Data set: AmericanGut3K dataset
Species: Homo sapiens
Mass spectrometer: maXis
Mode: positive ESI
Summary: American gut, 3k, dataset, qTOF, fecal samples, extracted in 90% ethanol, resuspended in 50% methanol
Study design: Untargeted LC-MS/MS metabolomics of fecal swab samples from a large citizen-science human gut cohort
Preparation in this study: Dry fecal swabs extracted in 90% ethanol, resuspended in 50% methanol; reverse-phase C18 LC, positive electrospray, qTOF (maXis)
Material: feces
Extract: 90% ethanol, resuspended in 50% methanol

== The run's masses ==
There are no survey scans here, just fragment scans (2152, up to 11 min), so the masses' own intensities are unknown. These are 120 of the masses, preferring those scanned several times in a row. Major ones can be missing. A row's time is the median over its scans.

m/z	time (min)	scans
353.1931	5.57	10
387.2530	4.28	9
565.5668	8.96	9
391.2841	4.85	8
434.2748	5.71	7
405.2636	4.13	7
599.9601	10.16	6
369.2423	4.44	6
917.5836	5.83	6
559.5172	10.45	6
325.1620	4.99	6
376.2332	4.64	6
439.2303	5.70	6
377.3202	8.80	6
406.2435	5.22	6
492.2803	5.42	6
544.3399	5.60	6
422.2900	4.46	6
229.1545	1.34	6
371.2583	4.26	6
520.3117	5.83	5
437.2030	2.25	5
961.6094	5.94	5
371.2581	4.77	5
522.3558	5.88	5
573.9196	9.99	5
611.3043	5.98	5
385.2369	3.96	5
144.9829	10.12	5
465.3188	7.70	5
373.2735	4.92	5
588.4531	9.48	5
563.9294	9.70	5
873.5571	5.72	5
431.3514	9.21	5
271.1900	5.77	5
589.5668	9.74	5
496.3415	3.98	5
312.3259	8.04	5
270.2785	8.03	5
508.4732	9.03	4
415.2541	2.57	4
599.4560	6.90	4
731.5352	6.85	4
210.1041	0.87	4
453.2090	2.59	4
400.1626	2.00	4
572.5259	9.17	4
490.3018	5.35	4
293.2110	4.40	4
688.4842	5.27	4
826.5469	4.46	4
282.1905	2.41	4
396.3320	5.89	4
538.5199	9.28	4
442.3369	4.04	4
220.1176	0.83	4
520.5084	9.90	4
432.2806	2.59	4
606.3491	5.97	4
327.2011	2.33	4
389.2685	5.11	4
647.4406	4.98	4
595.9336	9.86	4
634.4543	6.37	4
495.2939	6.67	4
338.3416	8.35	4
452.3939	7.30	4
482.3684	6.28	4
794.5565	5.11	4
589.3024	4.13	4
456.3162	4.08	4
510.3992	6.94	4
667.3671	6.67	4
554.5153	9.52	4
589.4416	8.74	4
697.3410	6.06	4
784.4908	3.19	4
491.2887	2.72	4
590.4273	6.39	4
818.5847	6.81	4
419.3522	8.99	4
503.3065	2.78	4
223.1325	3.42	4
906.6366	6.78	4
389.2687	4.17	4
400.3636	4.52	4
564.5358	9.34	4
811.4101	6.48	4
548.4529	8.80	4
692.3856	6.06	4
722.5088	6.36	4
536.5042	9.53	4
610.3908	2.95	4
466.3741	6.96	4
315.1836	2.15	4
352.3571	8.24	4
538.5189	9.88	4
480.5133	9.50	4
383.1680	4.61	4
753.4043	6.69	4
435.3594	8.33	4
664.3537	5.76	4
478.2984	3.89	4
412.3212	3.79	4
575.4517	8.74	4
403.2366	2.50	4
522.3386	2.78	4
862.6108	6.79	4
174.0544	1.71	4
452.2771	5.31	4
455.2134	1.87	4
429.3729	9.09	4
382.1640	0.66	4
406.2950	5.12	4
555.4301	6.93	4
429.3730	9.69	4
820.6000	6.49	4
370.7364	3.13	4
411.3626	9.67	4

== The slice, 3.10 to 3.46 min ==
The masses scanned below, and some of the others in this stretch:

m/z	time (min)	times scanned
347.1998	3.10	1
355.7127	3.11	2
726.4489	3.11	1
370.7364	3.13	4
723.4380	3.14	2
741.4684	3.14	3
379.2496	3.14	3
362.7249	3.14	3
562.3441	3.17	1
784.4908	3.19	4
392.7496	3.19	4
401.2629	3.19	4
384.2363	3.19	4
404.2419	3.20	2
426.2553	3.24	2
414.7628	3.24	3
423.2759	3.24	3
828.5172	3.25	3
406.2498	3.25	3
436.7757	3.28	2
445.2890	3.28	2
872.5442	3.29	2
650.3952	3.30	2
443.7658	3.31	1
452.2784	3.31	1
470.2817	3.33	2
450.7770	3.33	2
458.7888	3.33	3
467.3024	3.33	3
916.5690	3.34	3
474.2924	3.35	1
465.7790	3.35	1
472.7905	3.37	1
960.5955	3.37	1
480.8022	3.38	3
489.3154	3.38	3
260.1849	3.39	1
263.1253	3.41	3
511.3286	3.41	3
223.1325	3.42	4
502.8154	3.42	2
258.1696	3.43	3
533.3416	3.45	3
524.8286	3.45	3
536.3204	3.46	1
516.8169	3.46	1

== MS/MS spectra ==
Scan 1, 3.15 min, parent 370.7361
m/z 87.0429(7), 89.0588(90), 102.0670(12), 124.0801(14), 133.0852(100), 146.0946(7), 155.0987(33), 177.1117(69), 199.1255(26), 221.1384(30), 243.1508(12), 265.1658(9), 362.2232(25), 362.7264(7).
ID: Small ions: 89.0588 C4H9O2+, 87.0429 C4H7O2+. Commonly read as 89.0588 (polyethylene glycol unit), though other structures fit.

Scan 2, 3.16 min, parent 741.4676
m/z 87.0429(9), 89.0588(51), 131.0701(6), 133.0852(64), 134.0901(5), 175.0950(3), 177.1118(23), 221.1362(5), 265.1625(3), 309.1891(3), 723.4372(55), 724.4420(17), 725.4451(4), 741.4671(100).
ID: Small ions: 89.0588 C4H9O2+, 87.0429 C4H7O2+. Commonly read as 89.0588 (polyethylene glycol unit), though other structures fit. Candidate ion formulas, none certain: C42H65N2O9+, score 0.22.

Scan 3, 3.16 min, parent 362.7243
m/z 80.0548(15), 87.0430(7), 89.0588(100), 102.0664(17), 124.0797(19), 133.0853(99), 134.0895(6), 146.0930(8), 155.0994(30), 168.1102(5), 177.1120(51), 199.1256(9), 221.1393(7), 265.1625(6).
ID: Small ions: 89.0588 C4H9O2+, 87.0430 C4H7O2+. Commonly read as 89.0588 (polyethylene glycol unit), though other structures fit.

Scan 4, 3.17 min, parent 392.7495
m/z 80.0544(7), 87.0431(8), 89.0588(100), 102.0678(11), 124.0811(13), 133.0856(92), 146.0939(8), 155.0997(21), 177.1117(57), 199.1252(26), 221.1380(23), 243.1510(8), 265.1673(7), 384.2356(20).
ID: Small ions: 89.0588 C4H9O2+, 87.0431 C4H7O2+. Commonly read as 89.0588 (polyethylene glycol unit), though other structures fit.

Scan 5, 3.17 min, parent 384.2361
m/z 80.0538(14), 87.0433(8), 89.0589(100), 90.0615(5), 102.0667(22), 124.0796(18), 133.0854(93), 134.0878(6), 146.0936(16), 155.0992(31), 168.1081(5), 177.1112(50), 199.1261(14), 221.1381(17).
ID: Tentative composition C20H34NO6+. This scan alone may not settle the call. (p = 0.68).
Assigned peaks: 221.1381 = C10H21O5+ (loss of C10H13NO) | 133.0854 = C6H13O3+ | 89.0589 = C4H9O2+ | 87.0433 = C4H7O2+

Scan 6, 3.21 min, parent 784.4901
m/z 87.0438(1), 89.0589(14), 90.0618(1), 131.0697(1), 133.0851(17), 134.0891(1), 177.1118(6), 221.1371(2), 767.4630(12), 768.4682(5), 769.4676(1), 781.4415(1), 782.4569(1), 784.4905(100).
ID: [M+NH4]+ of C34H70O18, probably HO-PEG17-OH, OCCOCCOCCOCCOCCOCCOCCOCCOCCOCCOCCOCCOCCOCCOCCOCCOCCO. (p = 0.81). Likely class: Organooxygen compounds.
Assigned peaks: 784.4905 = C34H74NO18+ precursor | 767.4630 = C34H71O18+ (loss of NH3) | 221.1371 = C10H21O5+ (*CCOCCOCCOCCOCCO) | 133.0851 = C6H13O3+ (*CCOCCOCCO) | 131.0697 = C6H11O3+ | 89.0589 = C4H9O2+ (*CCOCCO) | 87.0438 = C4H7O2+
Chance of each structure for C34H70O18 [M+NH4]+: HO-PEG17-OH, OCCOCCOCCOCCOCCOCCOCCOCCOCCOCCOCCOCCOCCOCCOCCOCCOCCO: 81% | not listed: 19%

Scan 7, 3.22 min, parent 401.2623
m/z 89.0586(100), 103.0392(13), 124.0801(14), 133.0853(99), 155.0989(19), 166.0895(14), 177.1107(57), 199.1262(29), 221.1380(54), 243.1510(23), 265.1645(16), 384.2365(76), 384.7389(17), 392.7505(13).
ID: Losses from the precursor: NH3 to 384.2365. Small ions: 103.0392 C4H7O3+, 89.0586 C4H9O2+. Commonly read as 89.0586 (polyethylene glycol unit), though other structures fit. Candidate ion formulas, none certain: C20H37N2O6+, score 0.42.

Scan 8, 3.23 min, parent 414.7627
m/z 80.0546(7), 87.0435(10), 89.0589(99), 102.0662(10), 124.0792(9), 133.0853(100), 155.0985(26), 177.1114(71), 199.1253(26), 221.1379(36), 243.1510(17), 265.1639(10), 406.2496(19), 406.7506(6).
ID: Small ions: 89.0589 C4H9O2+, 87.0435 C4H7O2+. Commonly read as 89.0589 (polyethylene glycol unit), though other structures fit.

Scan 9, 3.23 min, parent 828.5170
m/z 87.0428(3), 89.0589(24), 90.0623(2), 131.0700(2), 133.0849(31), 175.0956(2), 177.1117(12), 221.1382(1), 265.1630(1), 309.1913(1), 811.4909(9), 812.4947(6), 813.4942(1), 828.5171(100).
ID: Tentatively OCCOCCOCCOCCOCCOCCOCCOCCOCCOCCOCCOCCOCCOCCOCCOCCOCCOCCO (C36H74O19, [M+NH4]+). (p = 0.66). Likely class: Organooxygen compounds.
Assigned peaks: 828.5171 = C36H78NO19+ precursor | 811.4909 = C36H75O19+ (loss of NH3) | 309.1913 = C14H29O7+ | 265.1630 = C12H25O6+ | 175.0956 = C8H15O4+ | 133.0849 = C6H13O3+ | 131.0700 = C6H11O3+ | 89.0589 = C4H9O2+
Chance of each structure for C36H74O19 [M+NH4]+: OCCOCCOCCOCCOCCOCCOCCOCCOCCOCCOCCOCCOCCOCCOCCOCCOCCOCCO: 66% | not listed: 34%

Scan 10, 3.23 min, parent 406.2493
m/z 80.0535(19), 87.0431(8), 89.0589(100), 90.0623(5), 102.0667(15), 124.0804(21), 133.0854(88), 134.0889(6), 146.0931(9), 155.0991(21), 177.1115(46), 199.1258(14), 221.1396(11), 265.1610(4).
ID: Small ions: 89.0589 C4H9O2+, 87.0431 C4H7O2+. Commonly read as 89.0589 (polyethylene glycol unit), though other structures fit.

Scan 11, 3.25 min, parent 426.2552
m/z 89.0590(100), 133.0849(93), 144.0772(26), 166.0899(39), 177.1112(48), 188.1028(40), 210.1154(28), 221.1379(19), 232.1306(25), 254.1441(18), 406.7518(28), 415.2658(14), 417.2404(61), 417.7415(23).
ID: Small ions: 89.0590 C4H9O2+. Commonly read as 89.0590 (polyethylene glycol unit), though other structures fit.

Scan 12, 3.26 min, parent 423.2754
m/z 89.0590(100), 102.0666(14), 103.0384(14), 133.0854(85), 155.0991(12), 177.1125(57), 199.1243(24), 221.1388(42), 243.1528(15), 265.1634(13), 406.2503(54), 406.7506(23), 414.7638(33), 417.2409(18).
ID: Small ions: 103.0384 C4H7O3+, 89.0590 C4H9O2+. Commonly read as 89.0590 (polyethylene glycol unit), though other structures fit.

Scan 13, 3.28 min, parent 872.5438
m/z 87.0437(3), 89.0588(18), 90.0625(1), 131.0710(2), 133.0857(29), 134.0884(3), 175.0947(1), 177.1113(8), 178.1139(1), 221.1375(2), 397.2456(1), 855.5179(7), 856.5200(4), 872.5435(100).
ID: Tentatively OCCOCCOCCOCCOCCOCCOCCOCCOCCOCCOCCOCCOCCOCCOCCOCCOCCOCCOCCO (C38H78O20, [M+NH4]+). (p = 0.70). Likely class: Organooxygen compounds.
Assigned peaks: 872.5435 = C38H82NO20+ precursor | 855.5179 = C38H79O20+ (loss of NH3) | 221.1375 = C10H21O5+ | 133.0857 = C6H13O3+ | 131.0710 = C6H11O3+ | 89.0588 = C4H9O2+ | 87.0437 = C4H7O2+
Chance of each structure for C38H78O20 [M+NH4]+: OCCOCCOCCOCCOCCOCCOCCOCCOCCOCCOCCOCCOCCOCCOCCOCCOCCOCCOCCO: 70% | not listed: 30%

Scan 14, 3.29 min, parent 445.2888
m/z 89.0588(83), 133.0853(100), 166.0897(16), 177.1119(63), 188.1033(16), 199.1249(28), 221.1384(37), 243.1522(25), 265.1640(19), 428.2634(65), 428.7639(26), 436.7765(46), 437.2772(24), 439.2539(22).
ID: Losses from the precursor: NH3 to 428.2634. Small ions: 89.0588 C4H9O2+. Commonly read as 89.0588 (polyethylene glycol unit), though other structures fit.

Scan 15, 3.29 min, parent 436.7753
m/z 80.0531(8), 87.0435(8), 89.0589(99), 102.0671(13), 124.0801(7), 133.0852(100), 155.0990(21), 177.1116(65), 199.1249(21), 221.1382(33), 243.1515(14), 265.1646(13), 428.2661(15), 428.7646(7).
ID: Small ions: 89.0589 C4H9O2+, 87.0435 C4H7O2+. Commonly read as 89.0589 (polyethylene glycol unit), though other structures fit.

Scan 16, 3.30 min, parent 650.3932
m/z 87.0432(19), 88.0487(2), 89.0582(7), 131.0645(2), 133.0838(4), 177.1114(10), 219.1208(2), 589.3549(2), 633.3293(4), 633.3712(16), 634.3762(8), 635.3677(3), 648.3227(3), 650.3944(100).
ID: Tentative composition C28H60NO15+. (p = 0.62).
Assigned peaks: 650.3944 = C28H60NO15+ precursor | 633.3712 = C28H57O15+ (loss of NH3) | 219.1208 = C10H19O5+ | 87.0432 = C4H7O2+

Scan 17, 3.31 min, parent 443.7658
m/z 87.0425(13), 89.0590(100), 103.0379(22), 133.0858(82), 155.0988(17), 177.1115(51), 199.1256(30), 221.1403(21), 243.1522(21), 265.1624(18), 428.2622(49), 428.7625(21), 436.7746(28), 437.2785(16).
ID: Small ions: 103.0379 C4H7O3+, 89.0590 C4H9O2+. Commonly read as 89.0590 (polyethylene glycol unit), though other structures fit.

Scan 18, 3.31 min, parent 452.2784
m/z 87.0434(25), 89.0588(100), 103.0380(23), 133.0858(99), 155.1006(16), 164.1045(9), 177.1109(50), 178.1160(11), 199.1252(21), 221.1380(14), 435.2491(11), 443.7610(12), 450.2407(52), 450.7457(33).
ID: Losses from the precursor: NH3 to 435.2491. Small ions: 103.0380 C4H7O3+, 89.0588 C4H9O2+, 87.0434 C4H7O2+. Commonly read as 89.0588 (polyethylene glycol unit), though other structures fit.

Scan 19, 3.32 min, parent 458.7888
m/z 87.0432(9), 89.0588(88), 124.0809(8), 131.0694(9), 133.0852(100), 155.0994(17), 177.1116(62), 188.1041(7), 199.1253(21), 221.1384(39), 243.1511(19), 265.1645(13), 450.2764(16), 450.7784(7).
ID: Small ions: 89.0588 C4H9O2+, 87.0432 C4H7O2+. Commonly read as 89.0588 (polyethylene glycol unit), though other structures fit.

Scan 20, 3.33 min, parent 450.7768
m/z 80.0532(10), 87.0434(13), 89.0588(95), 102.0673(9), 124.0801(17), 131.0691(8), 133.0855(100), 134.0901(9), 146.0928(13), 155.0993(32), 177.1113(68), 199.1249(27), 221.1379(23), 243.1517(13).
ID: Small ions: 89.0588 C4H9O2+, 87.0434 C4H7O2+. Commonly read as 89.0588 (polyethylene glycol unit), though other structures fit.

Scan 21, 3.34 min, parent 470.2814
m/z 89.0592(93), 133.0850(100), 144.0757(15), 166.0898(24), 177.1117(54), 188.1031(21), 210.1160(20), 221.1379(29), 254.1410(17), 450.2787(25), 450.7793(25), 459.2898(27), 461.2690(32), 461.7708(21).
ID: Small ions: 144.0757 C5H10N3O2+, 89.0592 C4H9O2+. Commonly read as 89.0592 (polyethylene glycol unit), though other structures fit.

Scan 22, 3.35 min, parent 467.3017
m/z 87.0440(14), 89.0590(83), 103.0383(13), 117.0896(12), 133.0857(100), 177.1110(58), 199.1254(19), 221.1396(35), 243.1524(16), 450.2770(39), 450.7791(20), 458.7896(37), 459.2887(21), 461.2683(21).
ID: Tentative composition C26H43O7+. This scan alone may not settle the call. (p = 0.70).
Assigned peaks: 103.0383 = C4H7O3+ | 87.0440 = C4H7O2+

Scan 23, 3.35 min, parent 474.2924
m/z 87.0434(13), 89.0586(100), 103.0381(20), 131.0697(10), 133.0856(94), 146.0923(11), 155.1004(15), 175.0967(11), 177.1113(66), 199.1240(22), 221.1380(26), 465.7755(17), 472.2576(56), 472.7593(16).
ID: Tentative composition C20H44NO11+. (p = 0.50).
Assigned peaks: 221.1380 = C10H21O5+ | 175.0967 = C8H15O4+ | 133.0856 = C6H13O3+ | 131.0697 = C6H11O3+ | 103.0381 = C4H7O3+ | 89.0586 = C4H9O2+ | 87.0434 = C4H7O2+

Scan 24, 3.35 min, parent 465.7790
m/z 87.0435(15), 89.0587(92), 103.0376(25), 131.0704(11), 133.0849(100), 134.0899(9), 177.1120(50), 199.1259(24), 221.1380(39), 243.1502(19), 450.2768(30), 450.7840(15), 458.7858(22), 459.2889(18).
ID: Small ions: 131.0704 C6H11O3+, 89.0587 C4H9O2+, 87.0435 C4H7O2+. Commonly read as 89.0587 (polyethylene glycol unit), though other structures fit.

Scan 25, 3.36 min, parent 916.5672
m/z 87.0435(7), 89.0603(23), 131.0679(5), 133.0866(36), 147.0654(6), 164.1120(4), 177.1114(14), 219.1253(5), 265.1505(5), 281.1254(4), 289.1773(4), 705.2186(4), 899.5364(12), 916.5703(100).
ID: [M+NH4]+ of C40H82O21, probably OCCOCCOCCOCCOCCOCCOCCOCCOCCOCCOCCOCCOCCOCCOCCOCCOCCOCCOCCOCCO. (p = 0.72). Likely class: Organooxygen compounds.
Assigned peaks: 916.5703 = C40H86NO21+ precursor | 899.5364 = C40H83O21+ (loss of NH3) | 281.1254 = C14H19NO5+• | 219.1253 = C13H17NO2+• | 147.0654 = C6H11O4+ | 133.0866 = C6H13O3+ (*CCOCCOCCO) | 89.0603 = C4H9O2+ (*CCOCCO) | 87.0435 = C4H7O2+
Chance of each structure for C40H82O21 [M+NH4]+: OCCOCCOCCOCCOCCOCCOCCOCCOCCOCCOCCOCCOCCOCCOCCOCCOCCOCCOCCOCCO: 72% | not listed: 28%

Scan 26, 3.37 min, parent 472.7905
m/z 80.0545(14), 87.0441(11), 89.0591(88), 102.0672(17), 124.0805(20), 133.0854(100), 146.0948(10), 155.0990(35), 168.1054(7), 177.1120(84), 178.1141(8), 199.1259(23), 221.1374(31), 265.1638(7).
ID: Small ions: 89.0591 C4H9O2+, 87.0441 C4H7O2+. Commonly read as 89.0591 (polyethylene glycol unit), though other structures fit.

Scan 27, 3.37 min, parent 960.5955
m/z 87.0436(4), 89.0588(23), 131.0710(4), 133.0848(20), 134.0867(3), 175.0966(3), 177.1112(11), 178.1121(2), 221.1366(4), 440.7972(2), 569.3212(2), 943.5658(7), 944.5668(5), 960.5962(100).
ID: Tentative composition C42H90NO22+. (p = 0.75). Likely class: Organooxygen compounds.
Assigned peaks: 960.5962 = C42H90NO22+ precursor | 944.5668 = C41H86NO22+ (loss of CH4) | 943.5658 = C42H87O22+ (loss of NH3) | 221.1366 = C10H21O5+ | 175.0966 = C8H15O4+ | 133.0848 = C6H13O3+ | 131.0710 = C6H11O3+ | 89.0588 = C4H9O2+ | 87.0436 = C4H7O2+

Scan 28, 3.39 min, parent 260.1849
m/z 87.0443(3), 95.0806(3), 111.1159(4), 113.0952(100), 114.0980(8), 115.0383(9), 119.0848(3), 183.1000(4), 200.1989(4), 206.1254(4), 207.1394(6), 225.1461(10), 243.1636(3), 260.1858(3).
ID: Tentative composition C13H26NO4+. (p = 0.71).
Assigned peaks: 260.1858 = C13H26NO4+ precursor | 183.1000 = C10H15O3+ | 115.0383 = C5H7O3+ (loss of C8H19NO) | 113.0952 = C7H13O+ (loss of C6H13NO3) | 111.1159 = C8H15+ (loss of C5H11NO4)

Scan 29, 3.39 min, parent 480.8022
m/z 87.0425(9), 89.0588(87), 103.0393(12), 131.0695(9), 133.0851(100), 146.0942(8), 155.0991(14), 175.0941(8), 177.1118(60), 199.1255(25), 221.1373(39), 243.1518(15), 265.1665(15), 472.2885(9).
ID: Small ions: 103.0393 C4H7O3+, 89.0588 C4H9O2+. Commonly read as 89.0588 (polyethylene glycol unit), though other structures fit.

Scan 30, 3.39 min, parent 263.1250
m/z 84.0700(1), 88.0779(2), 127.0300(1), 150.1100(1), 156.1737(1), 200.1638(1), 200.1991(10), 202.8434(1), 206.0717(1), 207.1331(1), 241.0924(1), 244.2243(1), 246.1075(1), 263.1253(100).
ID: The ion is C13H20NaO4+. This ion alone may not settle the call.

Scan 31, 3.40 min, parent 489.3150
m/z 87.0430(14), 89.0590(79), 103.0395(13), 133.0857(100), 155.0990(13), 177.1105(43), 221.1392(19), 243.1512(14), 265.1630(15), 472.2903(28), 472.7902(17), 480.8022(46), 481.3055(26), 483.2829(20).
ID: Small ions: 103.0395 C4H7O3+, 89.0590 C4H9O2+, 87.0430 C4H7O2+. Commonly read as 89.0590 (polyethylene glycol unit), though other structures fit.

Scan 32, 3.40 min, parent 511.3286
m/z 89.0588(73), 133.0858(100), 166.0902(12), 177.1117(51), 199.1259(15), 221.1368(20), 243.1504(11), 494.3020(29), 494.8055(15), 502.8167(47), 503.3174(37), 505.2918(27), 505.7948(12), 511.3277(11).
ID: Tentative composition C28H47O8+. This scan alone may not settle the call. (p = 0.81)

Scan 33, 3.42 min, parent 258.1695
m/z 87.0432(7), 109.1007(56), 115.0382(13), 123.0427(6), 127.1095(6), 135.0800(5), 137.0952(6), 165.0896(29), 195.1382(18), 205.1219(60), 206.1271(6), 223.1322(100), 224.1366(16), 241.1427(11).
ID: Ion C13H24NO4+, likely [M+NH4]+ of C13H20O4; structure open. (p = 0.98).
Assigned peaks: 241.1427 = C13H21O4+ (loss of NH3) | 223.1322 = C13H19O3+ (loss of H2O + NH3) | 205.1219 = C13H17O2+ (loss of 2 H2O + NH3) | 195.1382 = C12H19O2+ (loss of CH5NO2) | 165.0896 = C10H13O2+ | 137.0952 = C9H13O+ (loss of C4H11NO3) | 135.0800 = C9H11O+ | 115.0382 = C5H7O3+ (loss of C8H17NO) | 109.1007 = C8H13+ (loss of C5H11NO4) | 87.0432 = C4H7O2+ (loss of C9H17NO2)

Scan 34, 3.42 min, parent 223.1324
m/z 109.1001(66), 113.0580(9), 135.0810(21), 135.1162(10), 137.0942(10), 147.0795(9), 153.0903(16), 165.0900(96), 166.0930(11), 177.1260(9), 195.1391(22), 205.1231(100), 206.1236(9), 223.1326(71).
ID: Elutes with scan 33, and together they fit one molecule, C13H20O4, as [M+NH4]+ there and [M+H-H2O]+ here. So this ion is probably C13H19O3+.
Assigned peaks: 223.1326 = C13H19O3+ precursor | 205.1231 = C13H17O2+ (loss of H2O) | 177.1260 = C12H17O+ (loss of CH2O2) | 165.0900 = C10H13O2+ (loss of C3H6O) | 153.0903 = C9H13O2+ (loss of C4H6O) | 147.0795 = C10H11O+ (loss of C3H8O2) | 135.1162 = C10H15+ (loss of C3H4O3) | 135.0810 = C9H11O+ (loss of C4H8O2) | 109.1001 = C8H13+ (loss of C5H6O3)

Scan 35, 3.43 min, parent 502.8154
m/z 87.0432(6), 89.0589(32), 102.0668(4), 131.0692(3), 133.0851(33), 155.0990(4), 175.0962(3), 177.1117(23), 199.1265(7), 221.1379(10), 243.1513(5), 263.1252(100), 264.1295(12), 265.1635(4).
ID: Small ions: 89.0589 C4H9O2+, 87.0432 C4H7O2+. Commonly read as 89.0589 (polyethylene glycol unit), though other structures fit.

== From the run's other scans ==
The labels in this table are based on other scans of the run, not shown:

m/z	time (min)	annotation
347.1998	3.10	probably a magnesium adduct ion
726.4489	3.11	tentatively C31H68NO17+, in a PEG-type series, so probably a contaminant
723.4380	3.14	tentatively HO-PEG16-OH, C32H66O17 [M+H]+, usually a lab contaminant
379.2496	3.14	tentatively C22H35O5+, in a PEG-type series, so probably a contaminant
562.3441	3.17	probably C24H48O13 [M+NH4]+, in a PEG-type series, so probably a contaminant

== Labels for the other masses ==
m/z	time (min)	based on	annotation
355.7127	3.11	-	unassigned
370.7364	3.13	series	likely an ethoxylated polymer, in a series with steps of C2H4O
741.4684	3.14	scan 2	unassigned
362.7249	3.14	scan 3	unassigned
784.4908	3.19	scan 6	likely HO-PEG17-OH, C34H70O18 [M+NH4]+, usually a lab contaminant
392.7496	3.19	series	likely an ethoxylated polymer, in a series with steps of C2H4O
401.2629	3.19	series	likely an ethoxylated polymer, in a series with steps of C2H4O
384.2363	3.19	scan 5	tentatively C20H34NO6+
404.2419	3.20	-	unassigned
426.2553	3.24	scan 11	unassigned
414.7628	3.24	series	likely an ethoxylated polymer, in a series with steps of C2H4O
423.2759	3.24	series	likely an ethoxylated polymer, in a series with steps of C2H4O
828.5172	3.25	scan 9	tentatively OCCOCCOCCOCCOCCOCCOCCOCCOCCOCCOCCOCCOCCOCCOCCOCCOCCOCCO, C36H74O19 [M+NH4]+, usually a lab contaminant
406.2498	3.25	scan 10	unassigned
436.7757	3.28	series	likely an ethoxylated polymer, in a series with steps of C2H4O
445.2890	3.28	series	likely an ethoxylated polymer, in a series with steps of C2H4O
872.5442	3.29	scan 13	tentatively OCCOCCOCCOCCOCCOCCOCCOCCOCCOCCOCCOCCOCCOCCOCCOCCOCCOCCOCCO, C38H78O20 [M+NH4]+, usually a lab contaminant
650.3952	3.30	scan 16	tentatively C28H60NO15+
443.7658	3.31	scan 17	unassigned
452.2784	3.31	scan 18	unassigned
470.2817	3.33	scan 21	unassigned
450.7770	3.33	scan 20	unassigned
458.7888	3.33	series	likely an ethoxylated polymer, in a series with steps of C2H4O
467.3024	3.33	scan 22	tentatively C26H43O7+, in a PEG-type series, so probably a contaminant
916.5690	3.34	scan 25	likely OCCOCCOCCOCCOCCOCCOCCOCCOCCOCCOCCOCCOCCOCCOCCOCCOCCOCCOCCOCCO, C40H82O21 [M+NH4]+, usually a lab contaminant
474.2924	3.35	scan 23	tentatively C20H44NO11+, in a PEG-type series, so probably a contaminant
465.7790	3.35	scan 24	unassigned
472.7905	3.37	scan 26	unassigned
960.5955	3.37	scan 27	tentatively C42H90NO22+, in a PEG-type series, so probably a contaminant
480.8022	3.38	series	likely an ethoxylated polymer, in a series with steps of C2H4O
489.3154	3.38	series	likely an ethoxylated polymer, in a series with steps of C2H4O
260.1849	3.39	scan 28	tentatively C13H26NO4+
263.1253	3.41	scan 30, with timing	probably [M+Na]+ of the molecule that gives 258.1696 (C13H20O4)
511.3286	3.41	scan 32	tentatively C28H47O8+, in a PEG-type series, so probably a contaminant
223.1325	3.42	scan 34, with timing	probably [M+H-H2O]+ of the molecule that gives 258.1696 (C13H20O4)
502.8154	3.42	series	likely an ethoxylated polymer, in a series with steps of C2H4O
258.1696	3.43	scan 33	probably C13H20O4 [M+NH4]+
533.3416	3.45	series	likely an ethoxylated polymer, in a series with steps of C2H4O
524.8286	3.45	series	likely an ethoxylated polymer, in a series with steps of C2H4O
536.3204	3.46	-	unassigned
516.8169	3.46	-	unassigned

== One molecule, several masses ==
- At 3.43 min, 3 masses probably come from one molecule, C13H20O4: 258.1696 [M+NH4]+, 263.1253 [M+Na]+ and 223.1325 [M+H-H2O]+.